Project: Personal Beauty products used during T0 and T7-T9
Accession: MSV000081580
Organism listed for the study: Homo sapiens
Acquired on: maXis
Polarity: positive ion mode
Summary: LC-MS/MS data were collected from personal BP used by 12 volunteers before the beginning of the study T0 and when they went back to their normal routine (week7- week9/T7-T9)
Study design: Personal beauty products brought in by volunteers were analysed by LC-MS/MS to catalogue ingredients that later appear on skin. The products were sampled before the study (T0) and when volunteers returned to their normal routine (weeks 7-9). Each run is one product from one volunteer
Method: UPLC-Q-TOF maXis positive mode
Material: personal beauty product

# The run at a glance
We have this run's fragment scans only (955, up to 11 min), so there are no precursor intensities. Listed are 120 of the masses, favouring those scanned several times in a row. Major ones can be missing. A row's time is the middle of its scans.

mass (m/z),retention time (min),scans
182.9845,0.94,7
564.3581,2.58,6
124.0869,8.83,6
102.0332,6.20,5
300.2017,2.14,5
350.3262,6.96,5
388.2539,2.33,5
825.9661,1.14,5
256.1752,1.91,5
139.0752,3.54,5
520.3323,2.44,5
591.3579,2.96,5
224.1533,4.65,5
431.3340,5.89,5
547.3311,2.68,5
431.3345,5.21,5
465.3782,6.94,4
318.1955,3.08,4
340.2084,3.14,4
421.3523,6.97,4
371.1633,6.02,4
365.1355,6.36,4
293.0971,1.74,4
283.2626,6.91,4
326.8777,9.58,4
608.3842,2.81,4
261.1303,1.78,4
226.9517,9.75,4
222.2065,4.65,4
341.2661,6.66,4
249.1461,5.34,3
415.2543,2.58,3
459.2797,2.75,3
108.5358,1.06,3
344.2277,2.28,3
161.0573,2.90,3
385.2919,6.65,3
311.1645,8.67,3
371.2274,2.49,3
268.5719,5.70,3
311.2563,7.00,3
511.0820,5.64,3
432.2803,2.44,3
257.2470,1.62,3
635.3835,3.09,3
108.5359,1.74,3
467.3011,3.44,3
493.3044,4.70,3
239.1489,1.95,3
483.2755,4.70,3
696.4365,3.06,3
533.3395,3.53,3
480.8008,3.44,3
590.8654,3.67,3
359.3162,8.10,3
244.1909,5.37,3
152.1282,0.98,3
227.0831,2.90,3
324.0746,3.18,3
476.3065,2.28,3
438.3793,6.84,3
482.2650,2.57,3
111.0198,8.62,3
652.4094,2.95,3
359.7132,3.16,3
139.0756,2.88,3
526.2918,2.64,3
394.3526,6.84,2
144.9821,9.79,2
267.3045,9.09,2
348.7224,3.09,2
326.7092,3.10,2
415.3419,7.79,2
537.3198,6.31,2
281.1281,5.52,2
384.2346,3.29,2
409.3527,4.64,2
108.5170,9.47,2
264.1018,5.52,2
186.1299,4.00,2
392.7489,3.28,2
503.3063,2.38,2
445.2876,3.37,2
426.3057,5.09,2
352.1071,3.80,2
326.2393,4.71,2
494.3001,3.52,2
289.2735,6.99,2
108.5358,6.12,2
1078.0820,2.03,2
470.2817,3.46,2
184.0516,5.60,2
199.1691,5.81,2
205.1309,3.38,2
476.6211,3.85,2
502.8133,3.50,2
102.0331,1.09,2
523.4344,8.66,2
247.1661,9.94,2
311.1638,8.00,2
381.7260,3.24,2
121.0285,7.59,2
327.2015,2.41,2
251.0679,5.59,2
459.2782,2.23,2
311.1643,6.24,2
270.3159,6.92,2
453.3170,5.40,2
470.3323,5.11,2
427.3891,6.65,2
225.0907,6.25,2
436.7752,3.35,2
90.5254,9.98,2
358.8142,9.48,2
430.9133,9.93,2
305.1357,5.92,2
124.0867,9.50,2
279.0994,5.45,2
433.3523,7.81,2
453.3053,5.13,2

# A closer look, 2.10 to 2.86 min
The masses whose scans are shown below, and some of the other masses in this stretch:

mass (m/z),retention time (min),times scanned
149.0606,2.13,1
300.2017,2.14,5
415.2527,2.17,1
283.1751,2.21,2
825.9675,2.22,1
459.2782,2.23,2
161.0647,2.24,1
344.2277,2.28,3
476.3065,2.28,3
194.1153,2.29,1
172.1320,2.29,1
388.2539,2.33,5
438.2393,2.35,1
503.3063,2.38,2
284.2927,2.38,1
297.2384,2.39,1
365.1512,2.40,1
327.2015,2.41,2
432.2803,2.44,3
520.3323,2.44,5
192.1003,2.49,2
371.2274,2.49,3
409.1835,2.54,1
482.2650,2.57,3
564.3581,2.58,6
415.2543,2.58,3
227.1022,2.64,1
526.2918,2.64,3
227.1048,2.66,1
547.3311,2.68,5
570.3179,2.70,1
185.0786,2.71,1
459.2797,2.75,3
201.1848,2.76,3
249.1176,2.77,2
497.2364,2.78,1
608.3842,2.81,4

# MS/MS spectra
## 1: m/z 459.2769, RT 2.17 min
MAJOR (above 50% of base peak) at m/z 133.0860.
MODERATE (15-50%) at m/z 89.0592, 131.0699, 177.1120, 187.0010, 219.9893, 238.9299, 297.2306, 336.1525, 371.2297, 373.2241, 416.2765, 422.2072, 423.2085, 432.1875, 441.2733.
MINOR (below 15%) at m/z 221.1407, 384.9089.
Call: [M+H]+ of C20H42O11, probably decaethylene glycol, OCCOCCOCCOCCOCCOCCOCCOCCOCCOCCO.
Ranked candidates for C20H42O11 [M+H]+: decaethylene glycol, OCCOCCOCCOCCOCCOCCOCCOCCOCCOCCO: 0.83; none of these: 0.17
Peak formulas, by exact mass: 89.0592: C4H9O2+ (piece *CCOCCO); 131.0699: C6H11O3+; 133.0860: C6H13O3+ (piece *CCOCCOCCO); 177.1120: C8H17O4+ (piece *CCOCCOCCOCCO); 371.2297: C16H35O9+ (piece *OCCOCCOCCOCCOCCOCCOCCOCCO); 373.2241: C19H33O7+

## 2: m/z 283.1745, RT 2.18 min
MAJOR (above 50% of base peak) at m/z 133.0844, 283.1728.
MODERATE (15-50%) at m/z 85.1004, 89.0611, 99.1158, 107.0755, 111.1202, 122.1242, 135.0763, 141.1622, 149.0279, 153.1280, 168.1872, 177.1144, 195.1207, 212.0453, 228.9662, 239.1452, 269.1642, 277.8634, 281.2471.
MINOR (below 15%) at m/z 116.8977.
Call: Ion formula C12H27O7+; adduct and structure open. A better scan would help confirm this. Much of the strong signal is not assigned to this ion.

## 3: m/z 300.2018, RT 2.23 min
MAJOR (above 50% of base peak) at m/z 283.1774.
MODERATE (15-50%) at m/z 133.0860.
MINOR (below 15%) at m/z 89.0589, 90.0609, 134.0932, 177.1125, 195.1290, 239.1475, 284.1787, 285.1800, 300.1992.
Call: [M+NH4]+ of C12H26O7: Hexaethylene glycol, OCCOCCOCCOCCOCCOCCO. Class: Organooxygen compounds.
Ranked candidates for C12H26O7 [M+NH4]+: Hexaethylene glycol, OCCOCCOCCOCCOCCOCCO: 0.93; none of these: 0.07
Peak formulas, by exact mass: 89.0589: C4H9O2+ (piece *CCOCCO); 133.0860: C6H13O3+ (piece *CCOCCOCCO); 283.1774: C12H27O7+ loss of NH3; 300.1992: C12H30NO7+ (precursor)

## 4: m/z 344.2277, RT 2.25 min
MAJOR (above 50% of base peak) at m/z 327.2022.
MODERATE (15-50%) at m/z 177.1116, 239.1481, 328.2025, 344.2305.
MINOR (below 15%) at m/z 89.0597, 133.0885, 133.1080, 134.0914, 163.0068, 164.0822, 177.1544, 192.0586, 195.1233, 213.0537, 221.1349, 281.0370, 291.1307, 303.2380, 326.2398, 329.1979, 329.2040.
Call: [M+NH4]+ of C14H30O8: heptaethylene glycol, OCCOCCOCCOCCOCCOCCOCCO. Class: Organooxygen compounds. A better scan would help confirm this.
Ranked candidates for C14H30O8 [M+NH4]+: heptaethylene glycol, OCCOCCOCCOCCOCCOCCOCCO: 0.91; none of these: 0.09
Peak formulas, by exact mass: 89.0597: C4H9O2+ (piece *CCOCCO); 177.1116: C8H17O4+ (piece *CCOCCOCCOCCO); 195.1233: C8H19O5+ (piece *OCCOCCOCCOCCO); 239.1481: C10H23O6+ (piece *OCCOCCOCCOCCOCCO); 327.2022: C14H31O8+ loss of NH3; 344.2305: C14H34NO8+ (precursor)

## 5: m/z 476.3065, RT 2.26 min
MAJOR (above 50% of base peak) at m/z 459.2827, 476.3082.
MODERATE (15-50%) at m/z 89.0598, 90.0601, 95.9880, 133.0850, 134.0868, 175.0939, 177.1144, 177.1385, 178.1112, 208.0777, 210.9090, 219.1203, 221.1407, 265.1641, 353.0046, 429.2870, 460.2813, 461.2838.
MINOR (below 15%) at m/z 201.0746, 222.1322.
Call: Elutes with scan 1, and together they fit one molecule, C20H42O11, as [M+H]+ there and [M+NH4]+ here. That would make the ion C20H46NO11+.

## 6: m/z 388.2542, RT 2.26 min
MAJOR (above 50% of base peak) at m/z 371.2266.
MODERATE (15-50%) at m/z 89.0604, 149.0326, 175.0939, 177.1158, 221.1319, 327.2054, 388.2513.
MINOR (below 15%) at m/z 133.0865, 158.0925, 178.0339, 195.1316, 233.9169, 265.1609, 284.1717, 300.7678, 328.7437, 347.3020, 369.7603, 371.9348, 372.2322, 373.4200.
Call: [M+NH4]+ of C16H34O9, probably Octaethylene glycol, OCCOCCOCCOCCOCCOCCOCCOCCO. A better scan would help confirm this.
Ranked candidates for C16H34O9 [M+NH4]+: Octaethylene glycol, OCCOCCOCCOCCOCCOCCOCCOCCO: 0.74; none of these: 0.26
Peak formulas, by exact mass: 89.0604: C4H9O2+ (piece *CCOCCO); 133.0865: C6H13O3+ (piece *CCOCCOCCO); 178.0339: C5H8NO6+; 284.1717: C11H26NO7+; 371.2266: C16H35O9+ loss of NH3; 388.2513: C16H38NO9+ (precursor)

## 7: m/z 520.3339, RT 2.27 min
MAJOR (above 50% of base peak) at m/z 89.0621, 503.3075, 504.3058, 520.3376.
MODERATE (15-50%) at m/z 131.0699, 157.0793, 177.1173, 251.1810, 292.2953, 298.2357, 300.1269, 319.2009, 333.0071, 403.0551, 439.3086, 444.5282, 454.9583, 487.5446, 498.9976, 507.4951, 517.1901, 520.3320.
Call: Tentative composition C22H50NO12+. A better scan would help confirm this.

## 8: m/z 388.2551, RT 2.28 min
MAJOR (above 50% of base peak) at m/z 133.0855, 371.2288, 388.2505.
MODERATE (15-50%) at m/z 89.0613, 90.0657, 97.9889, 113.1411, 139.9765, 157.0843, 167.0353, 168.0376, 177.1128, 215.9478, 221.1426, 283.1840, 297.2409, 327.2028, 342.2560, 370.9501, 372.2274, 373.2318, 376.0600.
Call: [M+NH4]+ of C16H34O9, probably Octaethylene glycol, OCCOCCOCCOCCOCCOCCOCCOCCO.

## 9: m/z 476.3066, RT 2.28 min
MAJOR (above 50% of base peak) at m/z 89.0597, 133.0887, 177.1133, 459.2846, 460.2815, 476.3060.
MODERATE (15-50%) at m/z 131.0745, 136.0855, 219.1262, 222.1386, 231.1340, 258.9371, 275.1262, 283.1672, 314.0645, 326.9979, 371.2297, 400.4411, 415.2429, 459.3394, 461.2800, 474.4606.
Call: Appears at about the same time as scan 1, and the two masses fit one molecule, C20H42O11, as [M+H]+ there and [M+NH4]+ here. The ion is then C20H46NO11+.

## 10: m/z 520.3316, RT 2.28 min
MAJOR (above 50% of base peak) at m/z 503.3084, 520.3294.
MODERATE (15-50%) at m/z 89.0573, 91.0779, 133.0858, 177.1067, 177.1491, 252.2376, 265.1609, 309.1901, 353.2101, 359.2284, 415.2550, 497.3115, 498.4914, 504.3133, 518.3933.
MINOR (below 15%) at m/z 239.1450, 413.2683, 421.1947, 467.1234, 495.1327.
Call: Tentative composition C22H50NO12+. A better scan would help confirm this.

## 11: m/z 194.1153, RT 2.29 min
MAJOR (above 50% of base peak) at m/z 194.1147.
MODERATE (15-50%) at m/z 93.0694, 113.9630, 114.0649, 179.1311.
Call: Ion formula C9H17NNaO2+; adduct and structure open. Another ion of the same compound would help confirm this.

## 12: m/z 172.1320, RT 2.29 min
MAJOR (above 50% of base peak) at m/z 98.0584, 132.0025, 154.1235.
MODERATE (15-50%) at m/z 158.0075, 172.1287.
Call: Ion formula C9H18NO2+; adduct and structure open. A better scan would help confirm this. Much of the strong signal is not assigned to this ion.

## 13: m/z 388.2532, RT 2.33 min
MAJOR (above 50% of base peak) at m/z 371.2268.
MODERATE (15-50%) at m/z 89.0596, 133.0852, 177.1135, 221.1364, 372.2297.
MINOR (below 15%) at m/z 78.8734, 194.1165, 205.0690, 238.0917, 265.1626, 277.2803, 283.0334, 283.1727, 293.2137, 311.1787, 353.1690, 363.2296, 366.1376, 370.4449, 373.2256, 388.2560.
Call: [M+NH4]+ of C16H34O9, probably Octaethylene glycol, OCCOCCOCCOCCOCCOCCOCCOCCO. A better scan would help confirm this.
Ranked candidates for C16H34O9 [M+NH4]+: Octaethylene glycol, OCCOCCOCCOCCOCCOCCOCCOCCO: 0.74; none of these: 0.26
Peak formulas, by exact mass: 89.0596: C4H9O2+ (piece *CCOCCO); 133.0852: C6H13O3+ (piece *CCOCCOCCO); 177.1135: C8H17O4+ (piece *CCOCCOCCOCCO); 194.1165: C11H16NO2+; 205.0690: C8H13O6+; 283.1727: C12H27O7+ (piece *OCCOCCOCCOCCOCCOCCO); 371.2268: C16H35O9+ loss of NH3; 388.2560: C16H38NO9+ (precursor)

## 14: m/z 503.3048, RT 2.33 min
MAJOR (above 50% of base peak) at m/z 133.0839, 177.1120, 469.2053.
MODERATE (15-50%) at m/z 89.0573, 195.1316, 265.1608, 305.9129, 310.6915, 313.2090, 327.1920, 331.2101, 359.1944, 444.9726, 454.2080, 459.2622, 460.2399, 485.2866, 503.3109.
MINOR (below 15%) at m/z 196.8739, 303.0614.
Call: Tentative composition C22H47O12+. Much of the strong signal is not assigned to this ion.

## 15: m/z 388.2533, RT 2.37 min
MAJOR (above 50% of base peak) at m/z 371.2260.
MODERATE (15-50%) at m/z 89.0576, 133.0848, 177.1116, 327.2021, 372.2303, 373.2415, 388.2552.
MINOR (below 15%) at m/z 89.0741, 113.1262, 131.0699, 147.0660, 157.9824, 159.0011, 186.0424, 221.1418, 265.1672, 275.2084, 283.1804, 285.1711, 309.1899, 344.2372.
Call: Likely Octaethylene glycol, OCCOCCOCCOCCOCCOCCOCCOCCO or a close isomer (C16H34O9, [M+NH4]+).
Ranked candidates for C16H34O9 [M+NH4]+: Octaethylene glycol, OCCOCCOCCOCCOCCOCCOCCOCCO: 0.43; none of these: 0.57
Peak formulas, by exact mass: 131.0699: C6H11O3+; 133.0848: C6H13O3+; 147.0660: C6H11O4+; 177.1116: C8H17O4+; 285.1711: C15H25O5+; 309.1899: C14H29O7+; 327.2021: C14H31O8+ loss of C2H7NO; 371.2260: C16H35O9+ loss of NH3; 388.2552: C16H38NO9+ (precursor)

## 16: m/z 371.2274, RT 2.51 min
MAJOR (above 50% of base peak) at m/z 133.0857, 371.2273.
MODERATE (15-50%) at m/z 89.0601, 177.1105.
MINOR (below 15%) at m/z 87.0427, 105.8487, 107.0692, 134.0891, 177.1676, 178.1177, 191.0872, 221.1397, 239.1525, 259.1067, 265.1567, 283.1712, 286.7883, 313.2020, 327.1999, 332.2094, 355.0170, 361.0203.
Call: Ion formula C16H35O9+; adduct and structure open.
Peak formulas, by exact mass: 87.0427: C4H7O2+; 89.0601: C4H9O2+; 107.0692: C4H11O3+; 133.0857: C6H13O3+; 177.1105: C8H17O4+; 221.1397: C10H21O5+; 327.1999: C14H31O8+ loss of C2H4O; 371.2273: C16H35O9+ (precursor)

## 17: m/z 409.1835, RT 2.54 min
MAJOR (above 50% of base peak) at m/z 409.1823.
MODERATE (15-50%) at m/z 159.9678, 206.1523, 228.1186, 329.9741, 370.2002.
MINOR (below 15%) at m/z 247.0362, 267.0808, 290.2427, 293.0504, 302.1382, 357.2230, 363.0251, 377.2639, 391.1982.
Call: Ion formula C16H34KO9+; adduct and structure open. Another ion of the same compound would help confirm this.

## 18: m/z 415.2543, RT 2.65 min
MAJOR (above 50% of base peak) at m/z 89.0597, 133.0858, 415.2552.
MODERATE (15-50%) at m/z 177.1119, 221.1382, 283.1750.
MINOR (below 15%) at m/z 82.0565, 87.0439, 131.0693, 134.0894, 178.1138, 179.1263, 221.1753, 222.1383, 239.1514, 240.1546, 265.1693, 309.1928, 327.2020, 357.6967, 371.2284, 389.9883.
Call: Level 2: Nonaethylene glycol | C18H38O10 | [M+H]+ | C(COCCOCCOCCOCCOCCOCCO)OCCOCCO. Compound class: Organooxygen compounds.
Peak formulas, by exact mass: 87.0439: C4H7O2+; 89.0597: C4H9O2+ (piece *CCOCCO); 131.0693: C6H11O3+; 133.0858: C6H13O3+ (piece *CCOCCOCCO); 177.1119: C8H17O4+ (piece *CCOCCOCCOCCO); 221.1382: C10H21O5+ (piece *CCOCCOCCOCCOCCO); 283.1750: C12H27O7+ (piece *OCCOCCOCCOCCOCCOCCO); 309.1928: C14H29O7+ (piece *CCOCCOCCOCCOCCOCCOCCO); 327.2020: C14H31O8+ (piece *OCCOCCOCCOCCOCCOCCOCCO); 371.2284: C16H35O9+ loss of C2H4O; 415.2552: C18H39O10+ (precursor)

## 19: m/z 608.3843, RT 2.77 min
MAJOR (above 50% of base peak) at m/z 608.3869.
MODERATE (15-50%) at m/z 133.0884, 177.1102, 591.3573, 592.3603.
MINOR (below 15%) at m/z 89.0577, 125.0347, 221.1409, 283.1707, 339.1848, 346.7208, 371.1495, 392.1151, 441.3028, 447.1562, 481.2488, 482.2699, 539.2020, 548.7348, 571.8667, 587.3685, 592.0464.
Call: Tentative composition C26H58NO14+. A better scan would help confirm this.

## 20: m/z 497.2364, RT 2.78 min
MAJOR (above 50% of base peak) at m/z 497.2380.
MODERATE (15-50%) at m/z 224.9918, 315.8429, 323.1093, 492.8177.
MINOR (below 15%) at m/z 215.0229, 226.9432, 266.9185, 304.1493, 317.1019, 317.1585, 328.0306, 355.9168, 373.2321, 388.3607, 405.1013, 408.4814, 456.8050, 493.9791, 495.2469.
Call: Ion formula C20H42KO11+; adduct and structure open. Another ion of the same compound would help confirm this.

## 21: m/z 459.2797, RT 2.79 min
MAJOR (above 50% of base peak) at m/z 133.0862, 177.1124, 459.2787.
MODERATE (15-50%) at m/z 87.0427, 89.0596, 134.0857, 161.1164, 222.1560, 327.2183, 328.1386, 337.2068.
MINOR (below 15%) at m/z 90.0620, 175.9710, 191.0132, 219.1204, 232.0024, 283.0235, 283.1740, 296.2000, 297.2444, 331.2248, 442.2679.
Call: [M+H]+ of C20H42O11, probably decaethylene glycol, OCCOCCOCCOCCOCCOCCOCCOCCOCCOCCO. Class: Organooxygen compounds.
Ranked candidates for C20H42O11 [M+H]+: decaethylene glycol, OCCOCCOCCOCCOCCOCCOCCOCCOCCOCCO: 0.83; none of these: 0.17
Peak formulas, by exact mass: 87.0427: C4H7O2+; 89.0596: C4H9O2+ (piece *CCOCCO); 133.0862: C6H13O3+ (piece *CCOCCOCCO); 161.1164: C8H17O3+; 177.1124: C8H17O4+ (piece *CCOCCOCCOCCO); 283.1740: C12H27O7+ (piece *OCCOCCOCCOCCOCCOCCO); 297.2444: C18H33O3+; 327.2183: C18H31O5+; 459.2787: C20H43O11+ (precursor)

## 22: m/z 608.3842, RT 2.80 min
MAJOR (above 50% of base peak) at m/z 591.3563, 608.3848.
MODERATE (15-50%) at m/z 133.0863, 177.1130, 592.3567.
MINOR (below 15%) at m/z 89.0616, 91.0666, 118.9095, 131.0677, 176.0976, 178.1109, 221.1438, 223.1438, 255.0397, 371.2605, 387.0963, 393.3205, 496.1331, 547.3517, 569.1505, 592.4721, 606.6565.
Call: [M+NH4]+ of C26H54O14: HO-PEG13-OH, OCCOCCOCCOCCOCCOCCOCCOCCOCCOCCOCCOCCOCCO.

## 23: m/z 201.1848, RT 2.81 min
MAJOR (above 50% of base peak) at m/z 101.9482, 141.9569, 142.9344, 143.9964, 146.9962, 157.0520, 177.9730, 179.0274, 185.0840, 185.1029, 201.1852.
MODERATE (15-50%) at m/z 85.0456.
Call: Ion formula C12H25O2+; adduct and structure open. A better scan would help confirm this. Much of the strong signal is not assigned to this ion.

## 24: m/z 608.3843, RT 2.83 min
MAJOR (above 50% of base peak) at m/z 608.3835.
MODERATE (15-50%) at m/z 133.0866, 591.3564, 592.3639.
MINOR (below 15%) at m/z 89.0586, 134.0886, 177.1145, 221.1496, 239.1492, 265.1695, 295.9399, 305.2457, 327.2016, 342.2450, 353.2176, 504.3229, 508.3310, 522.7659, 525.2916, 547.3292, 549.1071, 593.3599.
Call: Tentative composition C26H58NO14+. A better scan would help confirm this.

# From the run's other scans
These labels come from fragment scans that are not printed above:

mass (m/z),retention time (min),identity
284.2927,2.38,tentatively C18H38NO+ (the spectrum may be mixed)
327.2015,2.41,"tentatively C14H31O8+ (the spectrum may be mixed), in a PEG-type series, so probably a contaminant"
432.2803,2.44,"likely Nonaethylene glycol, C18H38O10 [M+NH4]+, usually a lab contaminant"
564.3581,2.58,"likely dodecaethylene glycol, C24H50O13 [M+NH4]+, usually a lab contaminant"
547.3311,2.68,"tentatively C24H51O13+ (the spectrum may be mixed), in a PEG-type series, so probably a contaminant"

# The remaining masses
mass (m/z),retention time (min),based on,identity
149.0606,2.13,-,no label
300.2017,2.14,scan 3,"Hexaethylene glycol, C12H26O7 [M+NH4]+, usually a lab contaminant"
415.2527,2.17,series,"probably an ethoxylated polymer, in a series 44.026 Da apart in neutral mass"
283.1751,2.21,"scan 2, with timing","probably [M+H]+ of the molecule that gives 300.2017 (Hexaethylene glycol), usually a lab contaminant"
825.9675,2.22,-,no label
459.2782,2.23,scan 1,"likely decaethylene glycol, C20H42O11 [M+H]+, usually a lab contaminant"
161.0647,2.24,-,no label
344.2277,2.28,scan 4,"likely heptaethylene glycol, C14H30O8 [M+NH4]+, usually a lab contaminant"
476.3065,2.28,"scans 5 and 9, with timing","probably [M+NH4]+ of the molecule that gives 459.2782 (likely decaethylene glycol), usually a lab contaminant"
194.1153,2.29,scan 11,probably C9H17NNaO2+
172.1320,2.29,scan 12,probably C9H18NO2+ (the spectrum may be mixed)
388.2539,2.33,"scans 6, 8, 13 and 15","likely Octaethylene glycol, C16H34O9 [M+NH4]+, usually a lab contaminant"
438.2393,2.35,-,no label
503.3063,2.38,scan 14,"tentatively C22H47O12+ (the spectrum may be mixed), in a PEG-type series, so probably a contaminant"
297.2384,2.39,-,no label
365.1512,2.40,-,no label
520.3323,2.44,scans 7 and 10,"tentatively C22H50NO12+, in a PEG-type series, so probably a contaminant"
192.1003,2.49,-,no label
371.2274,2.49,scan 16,"C16H35O9+, in a PEG-type series, so probably a contaminant"
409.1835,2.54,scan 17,probably C16H34KO9+
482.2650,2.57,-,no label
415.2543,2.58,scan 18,"putatively Nonaethylene glycol, C18H38O10 [M+H]+, usually a lab contaminant"
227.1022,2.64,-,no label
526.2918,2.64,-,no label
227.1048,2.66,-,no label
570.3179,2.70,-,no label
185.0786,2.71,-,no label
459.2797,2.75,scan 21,"likely decaethylene glycol, C20H42O11 [M+H]+, usually a lab contaminant"
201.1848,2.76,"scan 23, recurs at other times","probably C12H25O2+ (the spectrum may be mixed) (perhaps background, or a peak's tail)"
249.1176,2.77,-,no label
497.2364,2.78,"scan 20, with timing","probably [M+K]+ of the molecule that gives 459.2797 (likely decaethylene glycol), usually a lab contaminant"
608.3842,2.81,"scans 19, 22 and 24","likely HO-PEG13-OH, C26H54O14 [M+NH4]+, usually a lab contaminant"

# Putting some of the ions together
- At 2.14 min, 2 masses probably come from one molecule, Hexaethylene glycol (C12H26O7), usually a lab contaminant: 300.2017 [M+NH4]+ and 283.1751 [M+H]+.
- At 2.23 min, 2 masses probably come from one molecule, likely decaethylene glycol (C20H42O11), usually a lab contaminant: 459.2782 [M+H]+ and 476.3065 [M+NH4]+.
- At 2.75 min, 2 masses probably come from one molecule, likely decaethylene glycol (C20H42O11), usually a lab contaminant: 459.2797 [M+H]+ and 497.2364 [M+K]+.